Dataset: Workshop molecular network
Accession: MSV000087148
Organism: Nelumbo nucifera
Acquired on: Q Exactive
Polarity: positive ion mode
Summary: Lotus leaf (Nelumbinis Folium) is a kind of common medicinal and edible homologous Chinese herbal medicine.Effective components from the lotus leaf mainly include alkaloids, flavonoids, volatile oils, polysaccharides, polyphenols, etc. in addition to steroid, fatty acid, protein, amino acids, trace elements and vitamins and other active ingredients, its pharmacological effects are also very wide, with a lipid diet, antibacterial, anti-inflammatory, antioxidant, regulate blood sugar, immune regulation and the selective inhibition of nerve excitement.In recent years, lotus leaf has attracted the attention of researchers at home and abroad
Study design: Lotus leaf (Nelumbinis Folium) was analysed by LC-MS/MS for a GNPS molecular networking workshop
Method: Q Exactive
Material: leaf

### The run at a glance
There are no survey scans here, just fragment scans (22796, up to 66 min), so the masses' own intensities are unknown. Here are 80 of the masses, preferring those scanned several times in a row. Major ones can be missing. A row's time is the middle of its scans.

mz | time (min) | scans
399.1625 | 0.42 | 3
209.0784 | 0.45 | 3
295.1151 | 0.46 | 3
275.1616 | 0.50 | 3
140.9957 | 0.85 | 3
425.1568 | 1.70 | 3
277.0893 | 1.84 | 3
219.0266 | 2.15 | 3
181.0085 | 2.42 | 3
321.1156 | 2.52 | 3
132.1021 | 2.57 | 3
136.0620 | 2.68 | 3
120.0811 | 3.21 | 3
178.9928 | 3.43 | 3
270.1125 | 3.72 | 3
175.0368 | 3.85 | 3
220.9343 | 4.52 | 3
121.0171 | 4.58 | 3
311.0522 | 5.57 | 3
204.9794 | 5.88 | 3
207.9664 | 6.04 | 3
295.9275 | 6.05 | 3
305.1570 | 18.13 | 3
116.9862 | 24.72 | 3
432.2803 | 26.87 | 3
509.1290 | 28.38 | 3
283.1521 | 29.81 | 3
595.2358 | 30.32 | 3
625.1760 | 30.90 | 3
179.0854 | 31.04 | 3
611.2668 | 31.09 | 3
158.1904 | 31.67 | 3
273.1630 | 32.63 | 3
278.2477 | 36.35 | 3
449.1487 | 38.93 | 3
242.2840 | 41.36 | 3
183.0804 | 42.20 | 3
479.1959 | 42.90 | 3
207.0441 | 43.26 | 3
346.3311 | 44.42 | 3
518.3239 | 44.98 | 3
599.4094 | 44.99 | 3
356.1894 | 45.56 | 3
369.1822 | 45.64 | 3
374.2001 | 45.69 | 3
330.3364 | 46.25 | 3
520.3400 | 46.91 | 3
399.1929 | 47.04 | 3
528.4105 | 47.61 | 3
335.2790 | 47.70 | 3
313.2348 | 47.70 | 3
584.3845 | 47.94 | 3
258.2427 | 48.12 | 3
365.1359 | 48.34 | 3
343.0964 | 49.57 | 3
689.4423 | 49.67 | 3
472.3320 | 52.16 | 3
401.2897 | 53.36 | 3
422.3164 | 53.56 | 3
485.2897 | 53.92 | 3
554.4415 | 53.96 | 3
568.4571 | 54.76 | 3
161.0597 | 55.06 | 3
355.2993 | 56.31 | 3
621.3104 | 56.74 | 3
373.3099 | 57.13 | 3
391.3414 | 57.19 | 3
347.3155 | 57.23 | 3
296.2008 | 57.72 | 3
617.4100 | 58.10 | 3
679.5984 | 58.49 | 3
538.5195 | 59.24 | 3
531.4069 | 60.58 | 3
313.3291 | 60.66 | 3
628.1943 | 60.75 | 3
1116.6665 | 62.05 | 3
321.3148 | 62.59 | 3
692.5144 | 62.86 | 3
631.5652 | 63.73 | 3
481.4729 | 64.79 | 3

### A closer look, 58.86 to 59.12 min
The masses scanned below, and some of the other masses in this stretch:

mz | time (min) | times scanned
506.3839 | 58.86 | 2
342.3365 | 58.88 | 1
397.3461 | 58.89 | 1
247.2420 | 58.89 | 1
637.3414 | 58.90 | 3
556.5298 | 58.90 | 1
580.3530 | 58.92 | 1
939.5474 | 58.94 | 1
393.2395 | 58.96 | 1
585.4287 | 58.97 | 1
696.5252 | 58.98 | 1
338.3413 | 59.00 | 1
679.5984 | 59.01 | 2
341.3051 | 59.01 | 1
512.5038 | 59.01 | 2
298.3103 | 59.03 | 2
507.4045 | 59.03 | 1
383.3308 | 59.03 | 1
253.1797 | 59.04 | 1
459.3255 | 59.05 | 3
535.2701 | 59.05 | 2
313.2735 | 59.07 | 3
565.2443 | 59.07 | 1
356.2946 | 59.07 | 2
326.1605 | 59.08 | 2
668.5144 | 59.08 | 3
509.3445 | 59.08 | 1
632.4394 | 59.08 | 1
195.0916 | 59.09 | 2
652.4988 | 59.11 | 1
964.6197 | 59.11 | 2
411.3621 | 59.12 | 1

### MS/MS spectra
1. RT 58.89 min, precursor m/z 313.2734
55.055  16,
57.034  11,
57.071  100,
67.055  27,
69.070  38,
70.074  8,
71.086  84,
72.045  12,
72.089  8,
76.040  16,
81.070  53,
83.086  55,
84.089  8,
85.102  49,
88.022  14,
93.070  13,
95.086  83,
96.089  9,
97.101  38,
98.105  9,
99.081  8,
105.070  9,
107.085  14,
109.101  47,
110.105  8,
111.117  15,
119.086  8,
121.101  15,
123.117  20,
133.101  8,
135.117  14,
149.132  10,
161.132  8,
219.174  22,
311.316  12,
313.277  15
Probably MG 16:0, C19H38O4, as [M+H-H2O]+. Confidence 0.87.
Peak formulas, by exact mass:
  313.277 C19H37O3+ precursor
  161.132 C12H17+
  149.132 C11H17+
  135.117 C10H15+
  133.101 C10H13+
  123.117 C9H15+
  121.101 C9H13+
  119.086 C9H11+
  111.117 C8H15+
  109.101 C8H13+
  107.085 C8H11+
  105.070 C8H9+
  99.081 C6H11O+
  97.101 C7H13+
  95.086 C7H11+
  93.070 C7H9+
  85.102 C6H13+
  83.086 C6H11+
  81.070 C6H9+
  71.086 C5H11+
  69.070 C5H9+
  67.055 C5H7+
  57.071 C4H9+
  57.034 C3H5O+
  55.055 C4H7+

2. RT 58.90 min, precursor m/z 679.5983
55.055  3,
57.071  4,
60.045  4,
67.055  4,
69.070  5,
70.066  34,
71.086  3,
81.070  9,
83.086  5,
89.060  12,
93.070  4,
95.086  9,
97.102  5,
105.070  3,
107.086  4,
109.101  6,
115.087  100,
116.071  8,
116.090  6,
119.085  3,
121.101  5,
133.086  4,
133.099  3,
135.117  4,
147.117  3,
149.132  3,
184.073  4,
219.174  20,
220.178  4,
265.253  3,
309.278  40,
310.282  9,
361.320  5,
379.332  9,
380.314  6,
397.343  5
[M+H]+ of C41H78N2O5; a weak lead is CCCCCCCCC=CCCCCCCCC(=O)OC(CCCCCCCCC)CCCCCCCC(=O)NC(CCCN)C(=O)O or something close to it. Confidence 0.52. Class: Carboxylic acids and derivatives.
Peak formulas, by exact mass:
  397.343 C23H45N2O3+
  379.332 C23H43N2O2+
  219.174 C15H23O+
  135.117 C10H15+
  121.101 C9H13+
  116.071 C5H10NO2+
  115.087 C5H11N2O+
  109.101 C8H13+
  97.102 C7H13+
  95.086 C7H11+
  93.070 C7H9+
  83.086 C6H11+
  81.070 C6H9+
  70.066 C4H8N+
  69.070 C5H9+
  67.055 C5H7+

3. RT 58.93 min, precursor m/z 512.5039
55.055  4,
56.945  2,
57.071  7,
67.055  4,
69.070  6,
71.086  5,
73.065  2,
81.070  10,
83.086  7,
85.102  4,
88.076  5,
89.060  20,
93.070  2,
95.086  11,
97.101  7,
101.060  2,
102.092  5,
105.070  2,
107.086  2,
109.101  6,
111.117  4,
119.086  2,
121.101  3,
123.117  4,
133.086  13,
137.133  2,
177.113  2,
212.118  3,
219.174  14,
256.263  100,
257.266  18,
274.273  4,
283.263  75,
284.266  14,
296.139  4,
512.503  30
Ion formula C32H66NO3+; adduct and structure open. This scan alone may not settle the call. Confidence 0.95.
Peak formulas, by exact mass:
  512.503 C32H66NO3+ precursor
  283.263 C18H35O2+
  256.263 C16H34NO+
  219.174 C15H23O+
  109.101 C8H13+
  102.092 C5H12NO+
  97.101 C7H13+
  95.086 C7H11+
  88.076 C4H10NO+
  83.086 C6H11+
  81.070 C6H9+
  71.086 C5H11+
  69.070 C5H9+
  67.055 C5H7+
  57.071 C4H9+
  55.055 C4H7+

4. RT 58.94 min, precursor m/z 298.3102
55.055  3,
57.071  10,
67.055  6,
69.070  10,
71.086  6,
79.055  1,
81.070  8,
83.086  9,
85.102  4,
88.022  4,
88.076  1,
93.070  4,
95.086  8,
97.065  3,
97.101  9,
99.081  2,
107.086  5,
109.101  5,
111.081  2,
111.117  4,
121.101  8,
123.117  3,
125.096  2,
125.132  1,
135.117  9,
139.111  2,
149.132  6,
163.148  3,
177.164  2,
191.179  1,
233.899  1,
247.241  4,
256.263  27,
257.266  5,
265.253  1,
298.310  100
Ion formula C19H40NO+; adduct and structure open. Confidence 0.98.
Peak formulas, by exact mass:
  298.310 C19H40NO+ precursor
  256.263 C16H34NO+ (C3H6 lost)
  163.148 C12H19+
  149.132 C11H17+
  139.111 C9H15O+
  135.117 C10H15+
  125.132 C9H17+
  125.096 C8H13O+
  123.117 C9H15+
  121.101 C9H13+
  111.117 C8H15+
  111.081 C7H11O+
  109.101 C8H13+
  107.086 C8H11+
  99.081 C6H11O+
  97.101 C7H13+
  97.065 C6H9O+
  95.086 C7H11+
  93.070 C7H9+
  88.076 C4H10NO+
  85.102 C6H13+
  83.086 C6H11+
  81.070 C6H9+
  79.055 C6H7+
  71.086 C5H11+
  69.070 C5H9+
  67.055 C5H7+
  57.071 C4H9+
  55.055 C4H7+

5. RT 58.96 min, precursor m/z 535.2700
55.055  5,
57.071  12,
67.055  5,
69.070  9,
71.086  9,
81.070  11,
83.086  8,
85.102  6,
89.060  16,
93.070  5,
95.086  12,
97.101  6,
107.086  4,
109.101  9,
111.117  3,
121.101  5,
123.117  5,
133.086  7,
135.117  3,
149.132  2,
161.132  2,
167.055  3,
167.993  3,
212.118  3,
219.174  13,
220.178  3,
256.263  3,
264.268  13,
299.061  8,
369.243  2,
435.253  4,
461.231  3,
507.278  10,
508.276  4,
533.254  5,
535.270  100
By mass alone: 161.132 C12H17+, 149.132 C11H17+, 135.117 C10H15+, 133.086 C6H13O3+, 123.117 C9H15+, 121.101 C9H13+, 111.117 C8H15+, 109.101 C8H13+, 107.086 C8H11+, 97.101 C7H13+, 95.086 C7H11+, 93.070 C7H9+, 89.060 C4H9O2+, 85.102 C6H13+, 83.086 C6H11+, 81.070 C6H9+, 71.086 C5H11+, 69.070 C5H9+.

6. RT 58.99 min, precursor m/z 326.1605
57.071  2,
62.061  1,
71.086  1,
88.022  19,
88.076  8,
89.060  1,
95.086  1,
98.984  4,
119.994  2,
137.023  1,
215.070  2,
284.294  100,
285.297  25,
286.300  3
Likely formula C17H27NOS2 ([M+H]+, ion C17H28NOS2+). Some main peaks are unassigned, so the spectrum may be mixed.

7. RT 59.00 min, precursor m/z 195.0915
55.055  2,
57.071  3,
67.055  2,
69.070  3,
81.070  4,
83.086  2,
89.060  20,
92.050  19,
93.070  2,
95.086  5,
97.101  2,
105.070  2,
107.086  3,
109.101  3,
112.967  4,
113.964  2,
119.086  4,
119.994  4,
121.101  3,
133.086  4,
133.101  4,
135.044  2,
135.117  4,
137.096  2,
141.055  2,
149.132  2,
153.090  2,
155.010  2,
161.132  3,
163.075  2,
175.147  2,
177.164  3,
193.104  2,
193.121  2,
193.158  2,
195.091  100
Best ion formula, uncertain: C13H11N2+. May be an in-source fragment.

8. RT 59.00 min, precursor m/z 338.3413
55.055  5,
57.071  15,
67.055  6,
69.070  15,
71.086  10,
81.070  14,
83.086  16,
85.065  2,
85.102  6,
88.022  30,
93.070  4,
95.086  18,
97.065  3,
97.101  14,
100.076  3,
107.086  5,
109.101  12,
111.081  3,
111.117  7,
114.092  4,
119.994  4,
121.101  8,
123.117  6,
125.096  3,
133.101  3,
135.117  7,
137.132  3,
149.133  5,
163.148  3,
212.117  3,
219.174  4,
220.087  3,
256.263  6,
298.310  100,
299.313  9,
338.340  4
Ion formula C22H44NO+; adduct and structure open. Confidence 1.00.
Peak formulas, by exact mass:
  338.340 C22H44NO+ precursor
  298.310 C19H40NO+ (C3H4 lost)
  256.263 C16H34NO+ (C6H10 lost)
  149.133 C11H17+
  135.117 C10H15+
  123.117 C9H15+
  121.101 C9H13+
  111.117 C8H15+
  109.101 C8H13+
  107.086 C8H11+
  97.101 C7H13+
  95.086 C7H11+
  93.070 C7H9+
  85.102 C6H13+
  83.086 C6H11+
  81.070 C6H9+
  71.086 C5H11+
  69.070 C5H9+
  67.055 C5H7+
  57.071 C4H9+
  55.055 C4H7+

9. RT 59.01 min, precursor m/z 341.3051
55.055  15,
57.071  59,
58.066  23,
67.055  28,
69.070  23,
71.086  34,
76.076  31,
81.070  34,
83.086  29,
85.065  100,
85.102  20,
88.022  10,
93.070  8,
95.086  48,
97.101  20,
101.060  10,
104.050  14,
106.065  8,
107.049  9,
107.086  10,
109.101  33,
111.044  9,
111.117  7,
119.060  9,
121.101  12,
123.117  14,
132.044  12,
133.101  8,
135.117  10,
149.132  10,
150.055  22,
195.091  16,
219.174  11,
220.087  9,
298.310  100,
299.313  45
Likely formula C21H40O3 ([M+H]+, ion C21H41O3+). Confidence 0.92. Class: Fatty Acyls.
Peak formulas, by exact mass:
  149.132 C11H17+
  135.117 C10H15+
  133.101 C10H13+
  123.117 C9H15+
  121.101 C9H13+
  111.117 C8H15+
  111.044 C6H7O2+
  109.101 C8H13+
  107.086 C8H11+
  107.049 C7H7O+
  101.060 C5H9O2+
  97.101 C7H13+
  95.086 C7H11+
  93.070 C7H9+
  85.102 C6H13+
  85.065 C5H9O+
  83.086 C6H11+
  81.070 C6H9+
  71.086 C5H11+
  69.070 C5H9+
  67.055 C5H7+
  57.071 C4H9+
  55.055 C4H7+

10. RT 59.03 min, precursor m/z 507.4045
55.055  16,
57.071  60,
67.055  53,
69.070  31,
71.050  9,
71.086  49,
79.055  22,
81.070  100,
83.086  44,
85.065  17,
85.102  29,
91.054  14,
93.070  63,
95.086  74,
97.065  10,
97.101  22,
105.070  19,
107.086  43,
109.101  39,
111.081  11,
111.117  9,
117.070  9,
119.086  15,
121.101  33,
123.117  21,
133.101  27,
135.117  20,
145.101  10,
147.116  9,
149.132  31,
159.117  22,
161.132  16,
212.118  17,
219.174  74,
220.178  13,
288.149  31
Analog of Panaxatriol (CC1(C)CCCC(C)(C2CCC3(C)C2C(O)CC2C4(C)CCC(O)C(C)(C)C4C(O)CC23C)O1); mass difference +30.0106, +CH2O. That gives C31H54O5 ([M+H]+). The scaffold is a hypothesis.
Peak formulas, by exact mass:
  219.174 C15H23O+
  161.132 C12H17+
  159.117 C12H15+
  149.132 C11H17+
  147.116 C11H15+
  145.101 C11H13+
  135.117 C10H15+
  133.101 C10H13+
  123.117 C9H15+
  121.101 C9H13+
  119.086 C9H11+
  117.070 C9H9+
  111.081 C7H11O+
  109.101 C8H13+
  107.086 C8H11+
  105.070 C8H9+
  97.065 C6H9O+
  95.086 C7H11+
  93.070 C7H9+
  91.054 C7H7+
  85.065 C5H9O+
  83.086 C6H11+
  81.070 C6H9+
  79.055 C6H7+
  69.070 C5H9+
  67.055 C5H7+
  57.071 C4H9+
  55.055 C4H7+

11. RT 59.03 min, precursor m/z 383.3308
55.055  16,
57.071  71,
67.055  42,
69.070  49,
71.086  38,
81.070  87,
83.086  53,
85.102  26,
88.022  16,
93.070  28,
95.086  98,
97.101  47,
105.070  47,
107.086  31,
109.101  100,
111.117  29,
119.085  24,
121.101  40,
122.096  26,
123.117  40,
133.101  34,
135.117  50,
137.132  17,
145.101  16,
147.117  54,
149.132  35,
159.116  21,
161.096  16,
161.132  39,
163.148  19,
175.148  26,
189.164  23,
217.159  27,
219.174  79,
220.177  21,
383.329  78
Ion formula C27H43O+; adduct and structure open. Confidence 0.97.
Peak formulas, by exact mass:
  383.329 C27H43O+ precursor
  219.174 C15H23O+
  217.159 C15H21O+
  189.164 C14H21+
  175.148 C13H19+
  163.148 C12H19+
  161.132 C12H17+
  161.096 C11H13O+
  159.116 C12H15+
  149.132 C11H17+
  147.117 C11H15+
  145.101 C11H13+
  137.132 C10H17+
  135.117 C10H15+
  133.101 C10H13+
  123.117 C9H15+
  121.101 C9H13+
  119.085 C9H11+
  111.117 C8H15+
  109.101 C8H13+
  107.086 C8H11+
  105.070 C8H9+
  97.101 C7H13+
  95.086 C7H11+
  93.070 C7H9+
  85.102 C6H13+
  83.086 C6H11+
  81.070 C6H9+
  71.086 C5H11+
  69.070 C5H9+
  67.055 C5H7+
  57.071 C4H9+
  55.055 C4H7+

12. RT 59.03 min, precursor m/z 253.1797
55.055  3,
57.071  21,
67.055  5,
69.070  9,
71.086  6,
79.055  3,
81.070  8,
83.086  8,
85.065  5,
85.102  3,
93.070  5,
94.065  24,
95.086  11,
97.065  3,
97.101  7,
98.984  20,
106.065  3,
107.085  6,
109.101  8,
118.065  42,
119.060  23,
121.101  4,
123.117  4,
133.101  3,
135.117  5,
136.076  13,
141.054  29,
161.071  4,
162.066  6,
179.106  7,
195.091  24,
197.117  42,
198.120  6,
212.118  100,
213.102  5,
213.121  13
Likely formula C15H24O3 ([M+H]+, ion C15H25O3+). Some main peaks are unassigned, so the spectrum may be mixed.

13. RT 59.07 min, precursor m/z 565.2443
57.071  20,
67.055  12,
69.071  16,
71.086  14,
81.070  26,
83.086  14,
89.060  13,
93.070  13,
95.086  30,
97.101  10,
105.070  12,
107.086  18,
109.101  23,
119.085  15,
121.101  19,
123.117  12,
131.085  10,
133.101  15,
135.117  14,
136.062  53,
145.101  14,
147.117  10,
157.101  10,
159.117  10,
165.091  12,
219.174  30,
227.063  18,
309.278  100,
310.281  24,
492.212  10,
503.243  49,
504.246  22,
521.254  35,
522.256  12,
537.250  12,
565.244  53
Losses from the precursor: CO to 537.250, CO2 to 521.254. By mass alone: 159.117 C12H15+, 147.117 C11H15+, 136.062 C5H6N5+, 135.117 C10H15+, 131.085 C10H11+, 123.117 C9H15+, 121.101 C9H13+, 119.085 C9H11+, 109.101 C8H13+, 107.086 C8H11+, 105.070 C8H9+, 97.101 C7H13+, 95.086 C7H11+, 93.070 C7H9+, 89.060 C4H9O2+, 83.086 C6H11+, 81.070 C6H9+, 71.086 C5H11+, 67.055 C5H7+.

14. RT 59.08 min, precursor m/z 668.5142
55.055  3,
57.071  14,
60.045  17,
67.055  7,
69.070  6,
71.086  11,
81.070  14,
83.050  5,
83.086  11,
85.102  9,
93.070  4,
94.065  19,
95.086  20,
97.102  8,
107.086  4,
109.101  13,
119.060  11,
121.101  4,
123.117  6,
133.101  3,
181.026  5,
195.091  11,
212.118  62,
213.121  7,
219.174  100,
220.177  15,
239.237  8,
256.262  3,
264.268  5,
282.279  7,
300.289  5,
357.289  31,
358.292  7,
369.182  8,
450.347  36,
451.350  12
By mass alone: 123.117 C9H15+, 119.060 C7H7N2+, 109.101 C8H13+, 97.102 C7H13+, 95.086 C7H11+, 94.065 C6H8N+, 85.102 C6H13+, 83.086 C6H11+, 81.070 C6H9+, 69.070 C5H9+. Candidate ion formulas, none certain: C44H66N3O2+ 0.10.

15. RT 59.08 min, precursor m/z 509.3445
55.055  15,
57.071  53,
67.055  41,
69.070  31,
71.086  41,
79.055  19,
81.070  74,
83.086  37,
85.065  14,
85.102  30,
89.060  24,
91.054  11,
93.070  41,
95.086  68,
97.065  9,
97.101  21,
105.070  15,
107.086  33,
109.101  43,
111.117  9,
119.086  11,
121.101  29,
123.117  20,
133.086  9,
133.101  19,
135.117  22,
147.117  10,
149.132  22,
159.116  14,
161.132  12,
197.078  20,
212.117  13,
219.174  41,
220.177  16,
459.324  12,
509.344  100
Best ion formula, uncertain: C27H50NaO7+.
Peak formulas, by exact mass:
  509.344 C27H50NaO7+ precursor
  219.174 C15H23O+
  197.078 C8H14NaO4+
  161.132 C12H17+
  159.116 C12H15+
  149.132 C11H17+
  147.117 C11H15+
  135.117 C10H15+
  133.101 C10H13+
  123.117 C9H15+
  121.101 C9H13+
  119.086 C9H11+
  111.117 C8H15+
  109.101 C8H13+
  107.086 C8H11+
  105.070 C8H9+
  97.101 C7H13+
  97.065 C6H9O+
  95.086 C7H11+
  93.070 C7H9+
  91.054 C7H7+
  85.102 C6H13+
  85.065 C5H9O+
  83.086 C6H11+
  81.070 C6H9+
  79.055 C6H7+
  71.086 C5H11+
  69.070 C5H9+
  67.055 C5H7+
  57.071 C4H9+
  55.055 C4H7+

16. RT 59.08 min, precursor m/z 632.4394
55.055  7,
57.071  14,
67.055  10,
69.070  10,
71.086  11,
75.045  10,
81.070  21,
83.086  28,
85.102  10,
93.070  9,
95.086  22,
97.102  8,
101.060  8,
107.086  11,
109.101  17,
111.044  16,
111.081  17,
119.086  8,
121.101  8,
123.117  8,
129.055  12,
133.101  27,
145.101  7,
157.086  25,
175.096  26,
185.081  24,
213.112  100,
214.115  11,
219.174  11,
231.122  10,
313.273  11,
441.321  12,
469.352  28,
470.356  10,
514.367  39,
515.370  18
Best ion formula, uncertain: C33H62NO10+. Confidence 0.56.
Peak formulas, by exact mass:
  469.352 C27H49O6+
  441.321 C25H45O6+
  231.122 C11H19O5+
  219.174 C15H23O+
  213.112 C11H17O4+
  185.081 C9H13O4+
  175.096 C8H15O4+
  157.086 C8H13O3+
  145.101 C11H13+
  133.101 C10H13+
  129.055 C6H9O3+
  123.117 C9H15+
  121.101 C9H13+
  119.086 C9H11+
  111.081 C7H11O+
  111.044 C6H7O2+
  109.101 C8H13+
  107.086 C8H11+
  101.060 C5H9O2+
  97.102 C7H13+
  95.086 C7H11+
  93.070 C7H9+
  85.102 C6H13+
  83.086 C6H11+
  81.070 C6H9+
  75.045 C3H7O2+
  71.086 C5H11+
  69.070 C5H9+
  67.055 C5H7+
  57.071 C4H9+
  55.055 C4H7+

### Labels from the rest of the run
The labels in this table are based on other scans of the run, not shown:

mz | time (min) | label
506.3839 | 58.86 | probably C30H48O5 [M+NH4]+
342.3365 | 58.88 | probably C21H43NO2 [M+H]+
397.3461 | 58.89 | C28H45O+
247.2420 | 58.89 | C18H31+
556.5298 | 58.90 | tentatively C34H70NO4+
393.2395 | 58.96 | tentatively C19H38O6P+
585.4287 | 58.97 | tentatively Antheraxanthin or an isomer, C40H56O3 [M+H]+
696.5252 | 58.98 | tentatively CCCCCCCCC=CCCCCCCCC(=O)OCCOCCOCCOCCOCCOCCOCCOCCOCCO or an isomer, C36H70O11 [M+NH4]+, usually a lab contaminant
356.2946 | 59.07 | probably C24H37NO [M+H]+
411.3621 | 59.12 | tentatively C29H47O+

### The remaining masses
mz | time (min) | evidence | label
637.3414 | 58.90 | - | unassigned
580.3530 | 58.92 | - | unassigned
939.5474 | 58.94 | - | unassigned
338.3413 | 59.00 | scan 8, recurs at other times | C22H44NO+ (perhaps background, or a peak's tail)
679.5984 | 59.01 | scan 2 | tentatively CCCCCCCCC=CCCCCCCCC(=O)OC(CCCCCCCCC)CCCCCCCC(=O)NC(CCCN)C(=O)O or an isomer, C41H78N2O5 [M+H]+
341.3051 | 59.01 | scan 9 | probably C21H40O3 [M+H]+
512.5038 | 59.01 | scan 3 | probably C32H66NO3+
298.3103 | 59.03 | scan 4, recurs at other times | C19H40NO+ (perhaps background, or a peak's tail)
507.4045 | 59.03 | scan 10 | probably C31H54O5 [M+H]+
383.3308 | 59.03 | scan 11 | C27H43O+
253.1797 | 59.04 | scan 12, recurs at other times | probably C15H24O3 [M+H]+ (the spectrum may be mixed) (perhaps background, or a peak's tail)
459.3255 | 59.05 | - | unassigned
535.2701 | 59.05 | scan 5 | unassigned
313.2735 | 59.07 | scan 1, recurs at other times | likely MG 16:0, C19H38O4 [M+H-H2O]+ (perhaps background, or a peak's tail)
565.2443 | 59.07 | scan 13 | unassigned
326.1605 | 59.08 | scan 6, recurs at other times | probably C17H27NOS2 [M+H]+ (the spectrum may be mixed) (perhaps background, or a peak's tail)
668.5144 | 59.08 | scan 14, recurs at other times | unassigned (perhaps background, or a peak's tail)
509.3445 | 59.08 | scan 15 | tentatively C27H50NaO7+
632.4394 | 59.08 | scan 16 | tentatively C33H62NO10+
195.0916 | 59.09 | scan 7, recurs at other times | tentatively C13H11N2+ (perhaps background, or a peak's tail)
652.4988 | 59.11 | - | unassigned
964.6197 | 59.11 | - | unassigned